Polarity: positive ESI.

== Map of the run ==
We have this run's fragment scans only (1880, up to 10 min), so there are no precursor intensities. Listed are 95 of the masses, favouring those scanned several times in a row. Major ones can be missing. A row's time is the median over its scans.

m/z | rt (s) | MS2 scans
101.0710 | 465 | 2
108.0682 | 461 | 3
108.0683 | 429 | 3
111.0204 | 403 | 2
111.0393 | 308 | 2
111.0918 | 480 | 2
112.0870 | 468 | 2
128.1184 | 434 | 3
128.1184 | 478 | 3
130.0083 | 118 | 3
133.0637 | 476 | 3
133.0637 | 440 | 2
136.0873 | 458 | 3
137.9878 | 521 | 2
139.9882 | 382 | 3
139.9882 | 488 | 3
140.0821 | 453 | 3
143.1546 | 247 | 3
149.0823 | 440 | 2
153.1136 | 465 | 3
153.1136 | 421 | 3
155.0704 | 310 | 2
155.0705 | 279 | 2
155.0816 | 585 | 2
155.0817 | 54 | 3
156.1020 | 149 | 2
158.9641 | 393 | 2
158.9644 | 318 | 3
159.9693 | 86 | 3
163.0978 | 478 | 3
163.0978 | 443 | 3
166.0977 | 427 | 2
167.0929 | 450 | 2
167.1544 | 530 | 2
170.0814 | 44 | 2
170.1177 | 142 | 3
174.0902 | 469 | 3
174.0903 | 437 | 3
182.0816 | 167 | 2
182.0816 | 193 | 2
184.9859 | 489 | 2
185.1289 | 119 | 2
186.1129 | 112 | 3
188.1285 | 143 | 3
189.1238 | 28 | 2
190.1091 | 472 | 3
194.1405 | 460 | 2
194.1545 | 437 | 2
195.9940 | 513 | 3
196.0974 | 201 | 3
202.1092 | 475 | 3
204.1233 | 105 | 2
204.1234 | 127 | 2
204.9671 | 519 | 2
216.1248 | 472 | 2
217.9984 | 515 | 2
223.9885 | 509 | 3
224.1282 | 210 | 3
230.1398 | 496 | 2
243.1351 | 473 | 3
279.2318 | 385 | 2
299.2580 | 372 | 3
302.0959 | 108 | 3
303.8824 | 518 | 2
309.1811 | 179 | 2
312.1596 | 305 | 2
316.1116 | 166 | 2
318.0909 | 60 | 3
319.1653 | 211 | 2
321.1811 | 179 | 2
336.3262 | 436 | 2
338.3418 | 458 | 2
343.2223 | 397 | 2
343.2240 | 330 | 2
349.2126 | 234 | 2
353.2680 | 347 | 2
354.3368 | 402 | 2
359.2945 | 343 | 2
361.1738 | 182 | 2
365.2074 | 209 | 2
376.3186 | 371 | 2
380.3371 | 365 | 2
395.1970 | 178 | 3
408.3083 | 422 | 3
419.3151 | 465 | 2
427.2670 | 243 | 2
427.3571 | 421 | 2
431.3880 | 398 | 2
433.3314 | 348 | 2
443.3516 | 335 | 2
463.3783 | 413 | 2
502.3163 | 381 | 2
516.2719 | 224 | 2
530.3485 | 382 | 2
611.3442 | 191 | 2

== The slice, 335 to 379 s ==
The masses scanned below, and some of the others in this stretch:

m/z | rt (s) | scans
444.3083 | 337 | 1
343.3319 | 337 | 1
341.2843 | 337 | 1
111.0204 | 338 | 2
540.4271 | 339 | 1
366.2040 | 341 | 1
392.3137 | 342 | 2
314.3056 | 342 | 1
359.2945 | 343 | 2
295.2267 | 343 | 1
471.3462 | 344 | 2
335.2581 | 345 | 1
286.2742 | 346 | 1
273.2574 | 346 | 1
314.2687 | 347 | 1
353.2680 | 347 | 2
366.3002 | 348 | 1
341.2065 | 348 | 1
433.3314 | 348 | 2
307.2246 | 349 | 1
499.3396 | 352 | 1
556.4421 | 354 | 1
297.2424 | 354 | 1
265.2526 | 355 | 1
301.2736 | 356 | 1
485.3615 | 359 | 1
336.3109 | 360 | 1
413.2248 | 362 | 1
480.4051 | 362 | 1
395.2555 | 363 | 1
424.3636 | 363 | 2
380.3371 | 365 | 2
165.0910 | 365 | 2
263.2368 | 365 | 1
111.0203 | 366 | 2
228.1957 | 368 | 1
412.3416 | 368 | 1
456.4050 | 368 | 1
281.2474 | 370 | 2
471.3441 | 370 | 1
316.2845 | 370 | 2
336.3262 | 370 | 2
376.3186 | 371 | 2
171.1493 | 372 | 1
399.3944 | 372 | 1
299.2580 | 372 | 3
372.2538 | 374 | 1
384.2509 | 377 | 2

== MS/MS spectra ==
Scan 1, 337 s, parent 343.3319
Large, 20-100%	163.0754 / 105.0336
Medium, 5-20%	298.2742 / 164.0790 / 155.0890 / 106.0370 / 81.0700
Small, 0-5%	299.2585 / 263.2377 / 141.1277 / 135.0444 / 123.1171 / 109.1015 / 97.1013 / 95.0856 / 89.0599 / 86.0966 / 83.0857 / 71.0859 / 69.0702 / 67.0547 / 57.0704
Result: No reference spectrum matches. Formula candidates: C20H43N2O2+ 0.48. By mass alone: 81.0700 C6H9+.

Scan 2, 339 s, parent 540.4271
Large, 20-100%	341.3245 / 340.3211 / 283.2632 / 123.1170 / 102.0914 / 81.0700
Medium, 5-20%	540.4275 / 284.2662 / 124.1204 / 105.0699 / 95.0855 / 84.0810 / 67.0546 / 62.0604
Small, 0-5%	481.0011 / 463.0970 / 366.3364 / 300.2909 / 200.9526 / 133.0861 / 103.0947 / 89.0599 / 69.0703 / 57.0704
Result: Ion C31H58NO6+, likely [M+H]+ of C31H57NO6; structure open. Estimated probability 0.93. Class: Fatty Acyls.
Ranked candidates for C31H57NO6 [M+H]+:
- CCCCCCCCCCCCCCCC(=O)OCCN1C(C)(C)CC(OC(=O)CCC(=O)O)CC1(C)C (in silico) (23%)
- something else (77%)
Peak assignments:
- 57.0704 C4H9+
- 62.0604 C2H8NO+
- 67.0546 C5H7+
- 81.0700 C6H9+
- 84.0810 C5H10N+
- 95.0855 C7H11+
- 102.0914 C5H12NO+
- 105.0699 C8H9+
- 123.1170 C9H15+
- 283.2632 C18H35O2+
- 340.3211 C21H42NO2+
- 540.4275 C31H58NO6+ (precursor)

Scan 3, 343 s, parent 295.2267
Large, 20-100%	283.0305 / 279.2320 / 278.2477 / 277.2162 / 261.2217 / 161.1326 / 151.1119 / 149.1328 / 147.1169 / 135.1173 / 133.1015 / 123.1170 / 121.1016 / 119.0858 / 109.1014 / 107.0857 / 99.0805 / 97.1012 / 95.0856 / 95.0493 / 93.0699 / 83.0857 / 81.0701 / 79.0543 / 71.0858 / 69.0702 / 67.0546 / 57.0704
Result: [M+H]+ of C18H30O3. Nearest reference: FA 18:3;O; the fit is partial. Class: fatty acid.
Peak assignments:
- 57.0704 C4H9+
- 67.0546 C5H7+
- 69.0702 C5H9+
- 71.0858 C5H11+
- 79.0543 C6H7+
- 81.0701 C6H9+
- 83.0857 C6H11+
- 93.0699 C7H9+
- 95.0493 C6H7O+
- 95.0856 C7H11+
- 97.1012 C7H13+
- 99.0805 C6H11O+
- 107.0857 C8H11+
- 109.1014 C8H13+
- 119.0858 C9H11+
- 121.1016 C9H13+
- 123.1170 C9H15+
- 133.1015 C10H13+
- 135.1173 C10H15+
- 147.1169 C11H15+
- 149.1328 C11H17+
- 151.1119 C10H15O+
- 161.1326 C12H17+
- 277.2162 C18H29O2+ loss of H2O

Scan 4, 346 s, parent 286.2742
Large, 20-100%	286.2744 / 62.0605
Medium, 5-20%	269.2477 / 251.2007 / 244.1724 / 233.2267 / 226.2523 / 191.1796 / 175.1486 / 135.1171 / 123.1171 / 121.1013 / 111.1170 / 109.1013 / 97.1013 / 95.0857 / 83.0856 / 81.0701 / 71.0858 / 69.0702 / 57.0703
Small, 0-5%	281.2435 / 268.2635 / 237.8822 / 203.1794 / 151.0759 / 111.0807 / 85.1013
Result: N-acylethanolamine; NAE 15:0; C17H35NO2; [M+H]+.
Peak assignments:
- 57.0703 C4H9+
- 62.0605 C2H8NO+
- 69.0702 C5H9+
- 71.0858 C5H11+
- 81.0701 C6H9+
- 83.0856 C6H11+
- 95.0857 C7H11+
- 97.1013 C7H13+
- 109.1013 C8H13+
- 111.0807 C7H11O+
- 111.1170 C8H15+
- 121.1013 C9H13+
- 123.1171 C9H15+
- 135.1171 C10H15+
- 191.1796 C14H23+
- 226.2523 C15H32N+ loss of C2H4O2
- 233.2267 C17H29+ loss of 2 H2O + NH3
- 268.2635 C17H34NO+ loss of H2O
- 269.2477 C17H33O2+ loss of NH3
- 286.2744 C17H36NO2+ (precursor)

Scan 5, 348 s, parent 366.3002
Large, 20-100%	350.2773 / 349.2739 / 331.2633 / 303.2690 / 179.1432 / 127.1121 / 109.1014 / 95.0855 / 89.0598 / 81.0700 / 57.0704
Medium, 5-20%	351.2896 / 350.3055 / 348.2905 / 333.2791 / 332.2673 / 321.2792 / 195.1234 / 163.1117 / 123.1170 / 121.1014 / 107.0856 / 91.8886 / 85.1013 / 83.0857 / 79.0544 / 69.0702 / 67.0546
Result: Composition C22H40NO3+; not identified further. Estimated probability 1.00.
Peak assignments:
- 57.0704 C4H9+
- 67.0546 C5H7+
- 69.0702 C5H9+
- 79.0544 C6H7+
- 81.0700 C6H9+
- 83.0857 C6H11+
- 85.1013 C6H13+
- 95.0855 C7H11+
- 107.0856 C8H11+
- 109.1014 C8H13+
- 121.1014 C9H13+
- 123.1170 C9H15+
- 127.1121 C8H15O+
- 163.1117 C11H15O+
- 179.1432 C12H19O+
- 303.2690 C21H35O+ loss of CH5NO2
- 321.2792 C21H37O2+ loss of CH3NO
- 331.2633 C22H35O2+ loss of H2O + NH3
- 348.2905 C22H38NO2+ loss of H2O
- 349.2739 C22H37O3+ loss of NH3

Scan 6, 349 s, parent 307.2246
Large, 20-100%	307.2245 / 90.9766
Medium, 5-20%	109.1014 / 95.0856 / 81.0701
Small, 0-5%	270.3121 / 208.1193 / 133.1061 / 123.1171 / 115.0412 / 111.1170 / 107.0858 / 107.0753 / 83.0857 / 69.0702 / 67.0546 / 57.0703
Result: Composition C17H32NaO3+; not identified further. This ion alone may not settle the call. Estimated probability 0.98.
Peak assignments:
- 57.0703 C4H9+
- 67.0546 C5H7+
- 69.0702 C5H9+
- 81.0701 C6H9+
- 83.0857 C6H11+
- 95.0856 C7H11+
- 107.0858 C8H11+
- 109.1014 C8H13+
- 111.1170 C8H15+
- 123.1171 C9H15+
- 307.2245 C17H32NaO3+ (precursor)

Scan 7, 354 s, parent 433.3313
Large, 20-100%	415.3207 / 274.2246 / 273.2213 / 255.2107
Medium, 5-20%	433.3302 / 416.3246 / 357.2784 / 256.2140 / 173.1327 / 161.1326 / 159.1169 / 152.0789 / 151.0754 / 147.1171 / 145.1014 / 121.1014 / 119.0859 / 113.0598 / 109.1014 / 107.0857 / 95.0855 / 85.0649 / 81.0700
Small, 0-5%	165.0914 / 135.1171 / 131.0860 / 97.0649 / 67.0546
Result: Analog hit: Tigogenin | CC1CCC2(OC1)OC1CC3C4CCC5CC(O)CCC5(C)C4CCC3(C)C1C2C | [M+H]+ | delta +15.9949 | +O. So [M+H]+ of C27H44O4. Treat the relationship as a lead only.
Peak assignments:
- 67.0546 C5H7+
- 81.0700 C6H9+
- 85.0649 C5H9O+
- 95.0855 C7H11+
- 97.0649 C6H9O+
- 107.0857 C8H11+
- 109.1014 C8H13+
- 119.0859 C9H11+
- 121.1014 C9H13+
- 131.0860 C10H11+
- 135.1171 C10H15+
- 145.1014 C11H13+
- 147.1171 C11H15+
- 159.1169 C12H15+
- 161.1326 C12H17+
- 173.1327 C13H17+
- 255.2107 C19H27+
- 273.2213 C19H29O+
- 433.3302 C27H45O4+ (precursor)

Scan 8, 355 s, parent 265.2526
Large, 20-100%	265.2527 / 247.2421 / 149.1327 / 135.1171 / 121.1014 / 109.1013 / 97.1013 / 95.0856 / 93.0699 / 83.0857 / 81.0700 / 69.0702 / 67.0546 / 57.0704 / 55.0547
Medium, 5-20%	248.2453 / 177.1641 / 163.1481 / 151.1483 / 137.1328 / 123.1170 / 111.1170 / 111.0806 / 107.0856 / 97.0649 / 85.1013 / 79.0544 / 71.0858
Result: Composition C18H33O+; not identified further. Estimated probability 1.00. Class: Fatty Acyls.
Peak assignments:
- 55.0547 C4H7+
- 57.0704 C4H9+
- 67.0546 C5H7+
- 69.0702 C5H9+
- 71.0858 C5H11+
- 79.0544 C6H7+
- 81.0700 C6H9+
- 83.0857 C6H11+
- 85.1013 C6H13+
- 93.0699 C7H9+
- 95.0856 C7H11+
- 97.0649 C6H9O+
- 97.1013 C7H13+
- 107.0856 C8H11+
- 109.1013 C8H13+
- 111.0806 C7H11O+
- 111.1170 C8H15+
- 121.1014 C9H13+
- 123.1170 C9H15+
- 135.1171 C10H15+
- 137.1328 C10H17+
- 149.1327 C11H17+
- 151.1483 C11H19+
- 163.1481 C12H19+
- 177.1641 C13H21+ loss of C5H12O
- 247.2421 C18H31+ loss of H2O
- 265.2527 C18H33O+ (precursor)

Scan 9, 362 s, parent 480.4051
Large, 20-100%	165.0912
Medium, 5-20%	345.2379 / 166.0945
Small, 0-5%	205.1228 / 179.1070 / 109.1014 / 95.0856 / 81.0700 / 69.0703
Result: Ion C29H54NO4+, likely [M+NH4]+ of C29H50O4; structure open. Estimated probability 0.97. Class: Prenol lipids.
Peak assignments:
- 81.0700 C6H9+
- 165.0912 C10H13O2+
- 205.1228 C13H17O2+

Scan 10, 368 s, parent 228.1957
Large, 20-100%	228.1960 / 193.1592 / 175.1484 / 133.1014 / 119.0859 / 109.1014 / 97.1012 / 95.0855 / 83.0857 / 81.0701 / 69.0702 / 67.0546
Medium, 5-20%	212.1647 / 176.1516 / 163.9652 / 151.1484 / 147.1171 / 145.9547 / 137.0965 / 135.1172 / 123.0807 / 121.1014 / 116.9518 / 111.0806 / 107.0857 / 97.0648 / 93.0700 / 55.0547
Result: Composition C13H26NO2+; not identified further. Estimated probability 1.00.
Peak assignments:
- 55.0547 C4H7+
- 67.0546 C5H7+
- 69.0702 C5H9+
- 81.0701 C6H9+
- 83.0857 C6H11+
- 93.0700 C7H9+
- 95.0855 C7H11+
- 97.0648 C6H9O+
- 97.1012 C7H13+
- 107.0857 C8H11+
- 109.1014 C8H13+
- 111.0806 C7H11O+
- 119.0859 C9H11+
- 121.1014 C9H13+
- 123.0807 C8H11O+
- 133.1014 C10H13+
- 135.1172 C10H15+
- 147.1171 C11H15+
- 151.1484 C11H19+ loss of C2H7NO2
- 175.1484 C13H19+ loss of 2 H2O + NH3
- 193.1592 C13H21O+ loss of H2O + NH3
- 212.1647 C12H22NO2+ loss of CH4
- 228.1960 C13H26NO2+ (precursor)

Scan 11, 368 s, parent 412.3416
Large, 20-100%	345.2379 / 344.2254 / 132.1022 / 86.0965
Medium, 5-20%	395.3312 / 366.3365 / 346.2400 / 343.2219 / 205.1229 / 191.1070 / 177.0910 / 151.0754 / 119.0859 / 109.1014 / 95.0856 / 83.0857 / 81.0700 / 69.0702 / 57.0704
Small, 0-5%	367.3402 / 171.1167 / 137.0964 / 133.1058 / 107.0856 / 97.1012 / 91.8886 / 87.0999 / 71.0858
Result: Composition C24H46NO4+; not identified further. Estimated probability 1.00. Class: Carboxylic acids and derivatives.
Peak assignments:
- 57.0704 C4H9+
- 69.0702 C5H9+
- 81.0700 C6H9+
- 83.0857 C6H11+
- 86.0965 C5H12N+
- 95.0856 C7H11+
- 97.1012 C7H13+
- 109.1014 C8H13+
- 119.0859 C9H11+
- 132.1022 C6H14NO2+
- 151.0754 C9H11O2+
- 171.1167 C13H15+
- 177.0910 C11H13O2+
- 191.1070 C12H15O2+
- 205.1229 C13H17O2+
- 366.3365 C23H44NO2+ loss of CH2O2

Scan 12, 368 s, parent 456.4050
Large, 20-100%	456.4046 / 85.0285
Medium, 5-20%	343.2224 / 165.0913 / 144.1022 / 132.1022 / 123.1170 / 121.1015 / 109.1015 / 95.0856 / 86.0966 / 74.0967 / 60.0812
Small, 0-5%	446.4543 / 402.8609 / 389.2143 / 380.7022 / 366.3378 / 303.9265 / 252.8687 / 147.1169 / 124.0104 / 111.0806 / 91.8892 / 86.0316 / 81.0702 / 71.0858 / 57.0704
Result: Composition C27H54NO4+; not identified further. Estimated probability 1.00.
Peak assignments:
- 57.0704 C4H9+
- 60.0812 C3H10N+
- 74.0967 C4H12N+
- 85.0285 C4H5O2+
- 86.0966 C5H12N+
- 95.0856 C7H11+
- 109.1015 C8H13+
- 121.1015 C9H13+
- 123.1170 C9H15+
- 132.1022 C6H14NO2+
- 144.1022 C7H14NO2+
- 165.0913 C10H13O2+
- 456.4046 C27H54NO4+ (precursor)

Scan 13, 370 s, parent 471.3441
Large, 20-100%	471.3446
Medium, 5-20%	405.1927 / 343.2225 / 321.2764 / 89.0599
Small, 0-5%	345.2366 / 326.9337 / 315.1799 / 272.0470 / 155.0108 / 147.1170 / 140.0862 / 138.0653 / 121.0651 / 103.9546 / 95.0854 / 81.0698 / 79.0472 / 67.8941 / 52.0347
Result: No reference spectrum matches. Formula: undetermined. By mass alone: 147.1170 C11H15+, 121.0651 C8H9O+, 95.0854 C7H11+, 89.0599 C4H9O2+, 81.0698 C6H9+. Commonly read as 89.0599 (polyethylene glycol unit), though other structures fit.

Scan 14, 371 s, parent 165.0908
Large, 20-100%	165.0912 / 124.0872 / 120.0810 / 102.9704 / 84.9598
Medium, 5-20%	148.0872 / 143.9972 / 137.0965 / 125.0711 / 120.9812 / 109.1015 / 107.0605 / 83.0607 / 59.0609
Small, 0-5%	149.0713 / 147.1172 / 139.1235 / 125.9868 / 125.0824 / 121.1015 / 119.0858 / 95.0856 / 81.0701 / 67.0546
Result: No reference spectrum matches. Formula: undetermined. Precursor loses CO to 137.0965. By mass alone: 148.0872 C8H10N3+, 137.0965 C9H13O+, 125.0711 C6H9N2O+, 124.0872 C6H10N3+, 120.0810 C8H10N+, 109.1015 C8H13+, 107.0605 C6H7N2+, 59.0609 C2H7N2+. Commonly read as 120.0810 (phenylalanine immonium), though other structures fit.

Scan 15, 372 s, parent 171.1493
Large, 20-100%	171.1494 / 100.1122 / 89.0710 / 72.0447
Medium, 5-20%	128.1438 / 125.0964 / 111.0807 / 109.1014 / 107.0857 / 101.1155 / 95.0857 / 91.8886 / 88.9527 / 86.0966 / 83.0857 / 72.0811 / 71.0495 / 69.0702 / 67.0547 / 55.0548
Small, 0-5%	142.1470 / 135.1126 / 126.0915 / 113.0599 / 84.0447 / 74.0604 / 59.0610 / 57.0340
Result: Ion C9H19N2O+, likely [M+H]+ of C9H18N2O; structure open. Estimated probability 0.92.
Ranked candidates for C9H18N2O [M+H]+:
- 3-amino-N-cyclohexylpropanamide, NCCC(=O)NC1CCCCC1 (4%)
- 1-Cyclohexyl-3-ethylurea, CCNC(=O)NC1CCCCC1 (4%)
- 2-amino-N-cyclohexylpropanamide, CC(N)C(=O)NC1CCCCC1 (3%)
- something else (89%)
Peak assignments:
- 55.0548 C4H7+
- 67.0547 C5H7+
- 69.0702 C5H9+
- 71.0495 C4H7O+
- 72.0447 C3H6NO+ loss of C6H13N
- 72.0811 C4H10N+ loss of C5H9NO
- 83.0857 C6H11+ loss of C3H8N2O
- 86.0966 C5H12N+ loss of C4H7NO
- 89.0710 C3H9N2O+ loss of C6H10
- 95.0857 C7H11+ loss of C2H8N2O
- 100.1122 C6H14N+ loss of C3H5NO
- 107.0857 C8H11+
- 109.1014 C8H13+ loss of CH6N2O
- 111.0807 C7H11O+ loss of C2H8N2
- 125.0964 C8H13O+ loss of CH6N2
- 128.1438 C8H18N+ loss of HNCO
- 171.1494 C9H19N2O+ (precursor)

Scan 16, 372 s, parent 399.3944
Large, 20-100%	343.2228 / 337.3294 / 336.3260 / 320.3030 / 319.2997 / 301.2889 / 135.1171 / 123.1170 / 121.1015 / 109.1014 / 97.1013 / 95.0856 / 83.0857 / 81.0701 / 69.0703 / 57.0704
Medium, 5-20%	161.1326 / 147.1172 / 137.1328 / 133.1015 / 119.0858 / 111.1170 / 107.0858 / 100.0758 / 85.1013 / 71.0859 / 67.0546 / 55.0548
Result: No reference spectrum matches. Formula candidates: C24H51N2O2+ 0.31. By mass alone: 161.1326 C12H17+, 147.1172 C11H15+, 137.1328 C10H17+, 135.1171 C10H15+, 133.1015 C10H13+, 123.1170 C9H15+, 121.1015 C9H13+, 119.0858 C9H11+, 111.1170 C8H15+, 109.1014 C8H13+, 107.0858 C8H11+, 100.0758 C5H10NO+, 97.1013 C7H13+, 95.0856 C7H11+, 85.1013 C6H13+, 83.0857 C6H11+, 81.0701 C6H9+, 71.0859 C5H11+, 69.0703 C5H9+, 67.0546 C5H7+, 57.0704 C4H9+, 55.0548 C4H7+.

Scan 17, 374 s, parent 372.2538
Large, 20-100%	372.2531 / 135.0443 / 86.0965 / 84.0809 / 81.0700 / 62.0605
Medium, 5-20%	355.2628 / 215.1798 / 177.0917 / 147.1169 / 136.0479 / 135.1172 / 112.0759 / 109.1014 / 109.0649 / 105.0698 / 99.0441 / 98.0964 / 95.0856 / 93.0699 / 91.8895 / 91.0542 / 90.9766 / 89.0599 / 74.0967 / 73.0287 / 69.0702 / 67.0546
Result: Ion C23H34NO3+, likely [M+H]+ of C23H33NO3; structure open. Estimated probability 0.92. Class: Benzodioxoles.
Ranked candidates for C23H33NO3 [M+H]+:
- 11-(1,3-benzodioxol-5-yl)-1-piperidin-1-ylundec-10-en-1-one, O=C(CCCCCCCCC=Cc1ccc2c(c1)OCO2)N1CCCCC1 (in silico) (18%)
- something else (82%)
Peak assignments:
- 62.0605 C2H8NO+
- 67.0546 C5H7+
- 69.0702 C5H9+
- 73.0287 C3H5O2+
- 74.0967 C4H12N+
- 81.0700 C6H9+
- 84.0809 C5H10N+
- 86.0965 C5H12N+
- 91.0542 C7H7+
- 93.0699 C7H9+
- 95.0856 C7H11+
- 98.0964 C6H12N+
- 99.0441 C5H7O2+
- 105.0698 C8H9+
- 109.0649 C7H9O+
- 109.1014 C8H13+
- 112.0759 C6H10NO+
- 135.0443 C8H7O2+
- 135.1172 C10H15+
- 147.1169 C11H15+
- 177.0917 C11H13O2+
- 215.1798 C16H23+
- 372.2531 C23H34NO3+ (precursor)

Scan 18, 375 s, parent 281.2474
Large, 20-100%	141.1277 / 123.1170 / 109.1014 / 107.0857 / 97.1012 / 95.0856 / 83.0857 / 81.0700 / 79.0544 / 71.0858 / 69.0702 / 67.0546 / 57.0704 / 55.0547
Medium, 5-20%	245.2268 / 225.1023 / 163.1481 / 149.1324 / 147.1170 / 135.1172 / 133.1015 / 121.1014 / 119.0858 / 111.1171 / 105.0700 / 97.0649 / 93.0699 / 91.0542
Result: Composition C18H33O2+; not identified further. Estimated probability 1.00. Class: Fatty Acyls.
Peak assignments:
- 55.0547 C4H7+
- 57.0704 C4H9+
- 67.0546 C5H7+
- 69.0702 C5H9+
- 71.0858 C5H11+
- 79.0544 C6H7+
- 81.0700 C6H9+
- 83.0857 C6H11+
- 91.0542 C7H7+
- 93.0699 C7H9+
- 95.0856 C7H11+
- 97.0649 C6H9O+
- 97.1012 C7H13+
- 105.0700 C8H9+
- 107.0857 C8H11+
- 109.1014 C8H13+
- 111.1171 C8H15+
- 119.0858 C9H11+
- 121.1014 C9H13+
- 123.1170 C9H15+
- 133.1015 C10H13+
- 135.1172 C10H15+
- 141.1277 C9H17O+
- 147.1170 C11H15+
- 149.1324 C11H17+
- 163.1481 C12H19+
- 245.2268 C18H29+ loss of 2 H2O

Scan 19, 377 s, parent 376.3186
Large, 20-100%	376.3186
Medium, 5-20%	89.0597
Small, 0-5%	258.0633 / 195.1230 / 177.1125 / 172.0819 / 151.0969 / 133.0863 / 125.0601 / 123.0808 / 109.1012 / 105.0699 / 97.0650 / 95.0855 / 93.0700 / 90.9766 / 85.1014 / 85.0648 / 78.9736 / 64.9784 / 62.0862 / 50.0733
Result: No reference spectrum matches. Formula: undetermined. By mass alone: 151.0969 C6H15O4+, 133.0863 C6H13O3+, 125.0601 C7H9O2+, 123.0808 C8H11O+, 109.1012 C8H13+, 105.0699 C8H9+, 97.0650 C6H9O+, 95.0855 C7H11+, 93.0700 C7H9+, 89.0597 C4H9O2+, 85.1014 C6H13+, 85.0648 C5H9O+. Commonly read as 133.0863 (polyethylene glycol unit), 89.0597 (polyethylene glycol unit), though other structures fit.

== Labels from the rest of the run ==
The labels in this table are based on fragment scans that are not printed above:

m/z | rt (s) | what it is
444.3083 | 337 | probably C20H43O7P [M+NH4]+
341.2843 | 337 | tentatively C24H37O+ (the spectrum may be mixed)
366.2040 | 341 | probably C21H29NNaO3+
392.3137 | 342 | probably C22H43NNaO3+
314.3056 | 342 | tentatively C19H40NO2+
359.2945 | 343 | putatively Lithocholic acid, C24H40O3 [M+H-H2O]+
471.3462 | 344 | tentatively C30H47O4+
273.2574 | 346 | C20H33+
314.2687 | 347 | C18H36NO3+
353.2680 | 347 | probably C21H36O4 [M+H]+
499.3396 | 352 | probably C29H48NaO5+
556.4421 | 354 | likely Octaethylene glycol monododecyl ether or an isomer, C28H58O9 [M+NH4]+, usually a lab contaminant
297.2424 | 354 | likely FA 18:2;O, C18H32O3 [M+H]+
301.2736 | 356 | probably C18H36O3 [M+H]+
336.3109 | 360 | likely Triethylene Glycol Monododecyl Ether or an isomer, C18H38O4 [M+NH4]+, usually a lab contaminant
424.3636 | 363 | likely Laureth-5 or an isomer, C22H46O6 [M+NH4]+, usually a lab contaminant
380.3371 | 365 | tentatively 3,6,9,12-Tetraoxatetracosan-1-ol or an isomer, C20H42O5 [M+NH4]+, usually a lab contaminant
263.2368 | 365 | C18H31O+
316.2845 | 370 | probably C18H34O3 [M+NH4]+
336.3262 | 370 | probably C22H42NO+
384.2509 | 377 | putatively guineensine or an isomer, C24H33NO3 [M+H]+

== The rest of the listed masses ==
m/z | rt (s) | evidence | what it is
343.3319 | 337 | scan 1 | unknown
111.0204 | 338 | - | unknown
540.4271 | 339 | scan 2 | probably C31H57NO6 [M+H]+
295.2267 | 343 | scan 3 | tentatively FA 18:3;O or an isomer, C18H30O3 [M+H]+
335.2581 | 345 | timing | probably [M+H-H2O]+ of the molecule that gives 353.2680 (C21H36O4)
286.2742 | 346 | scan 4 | NAE 15:0, C17H35NO2 [M+H]+
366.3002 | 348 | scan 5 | C22H40NO3+
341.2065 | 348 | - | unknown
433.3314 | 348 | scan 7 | probably C27H44O4 [M+H]+
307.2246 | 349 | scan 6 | probably C17H32NaO3+
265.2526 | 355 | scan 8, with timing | probably [M+H-2H2O]+ of the molecule that gives 301.2736 (C18H36O3)
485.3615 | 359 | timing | probably [M+Na]+ of the molecule that gives 480.4051 (C29H50O4)
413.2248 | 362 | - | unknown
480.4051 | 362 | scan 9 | probably C29H50O4 [M+NH4]+
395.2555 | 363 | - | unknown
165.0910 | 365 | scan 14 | unknown
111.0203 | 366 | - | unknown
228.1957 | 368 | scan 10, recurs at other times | C13H26NO2+ (perhaps background, or a peak's tail)
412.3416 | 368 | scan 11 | C24H46NO4+
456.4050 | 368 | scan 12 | C27H54NO4+
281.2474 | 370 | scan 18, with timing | probably [M+H-H2O]+ of the molecule that gives 316.2845 (C18H34O3)
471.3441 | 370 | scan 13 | unknown
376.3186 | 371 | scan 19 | unknown
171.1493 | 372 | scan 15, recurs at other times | probably C9H18N2O [M+H]+ (perhaps background, or a peak's tail)
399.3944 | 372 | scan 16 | unknown
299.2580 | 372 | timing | probably [M+H]+ of the molecule that gives 316.2845 (C18H34O3)
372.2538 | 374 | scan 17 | probably C23H33NO3 [M+H]+

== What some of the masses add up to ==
- At 347 s, 2 masses probably come from one molecule, C21H36O4: 353.2680 [M+H]+ and 335.2581 [M+H-H2O]+.
- At 356 s, 2 masses probably come from one molecule, C18H36O3: 301.2736 [M+H]+ and 265.2526 [M+H-2H2O]+.
- At 362 s, 2 masses probably come from one molecule, C29H50O4: 480.4051 [M+NH4]+ and 485.3615 [M+Na]+.
- At 370 s, 3 masses probably come from one molecule, C18H34O3: 316.2845 [M+NH4]+, 299.2580 [M+H]+ and 281.2474 [M+H-H2O]+.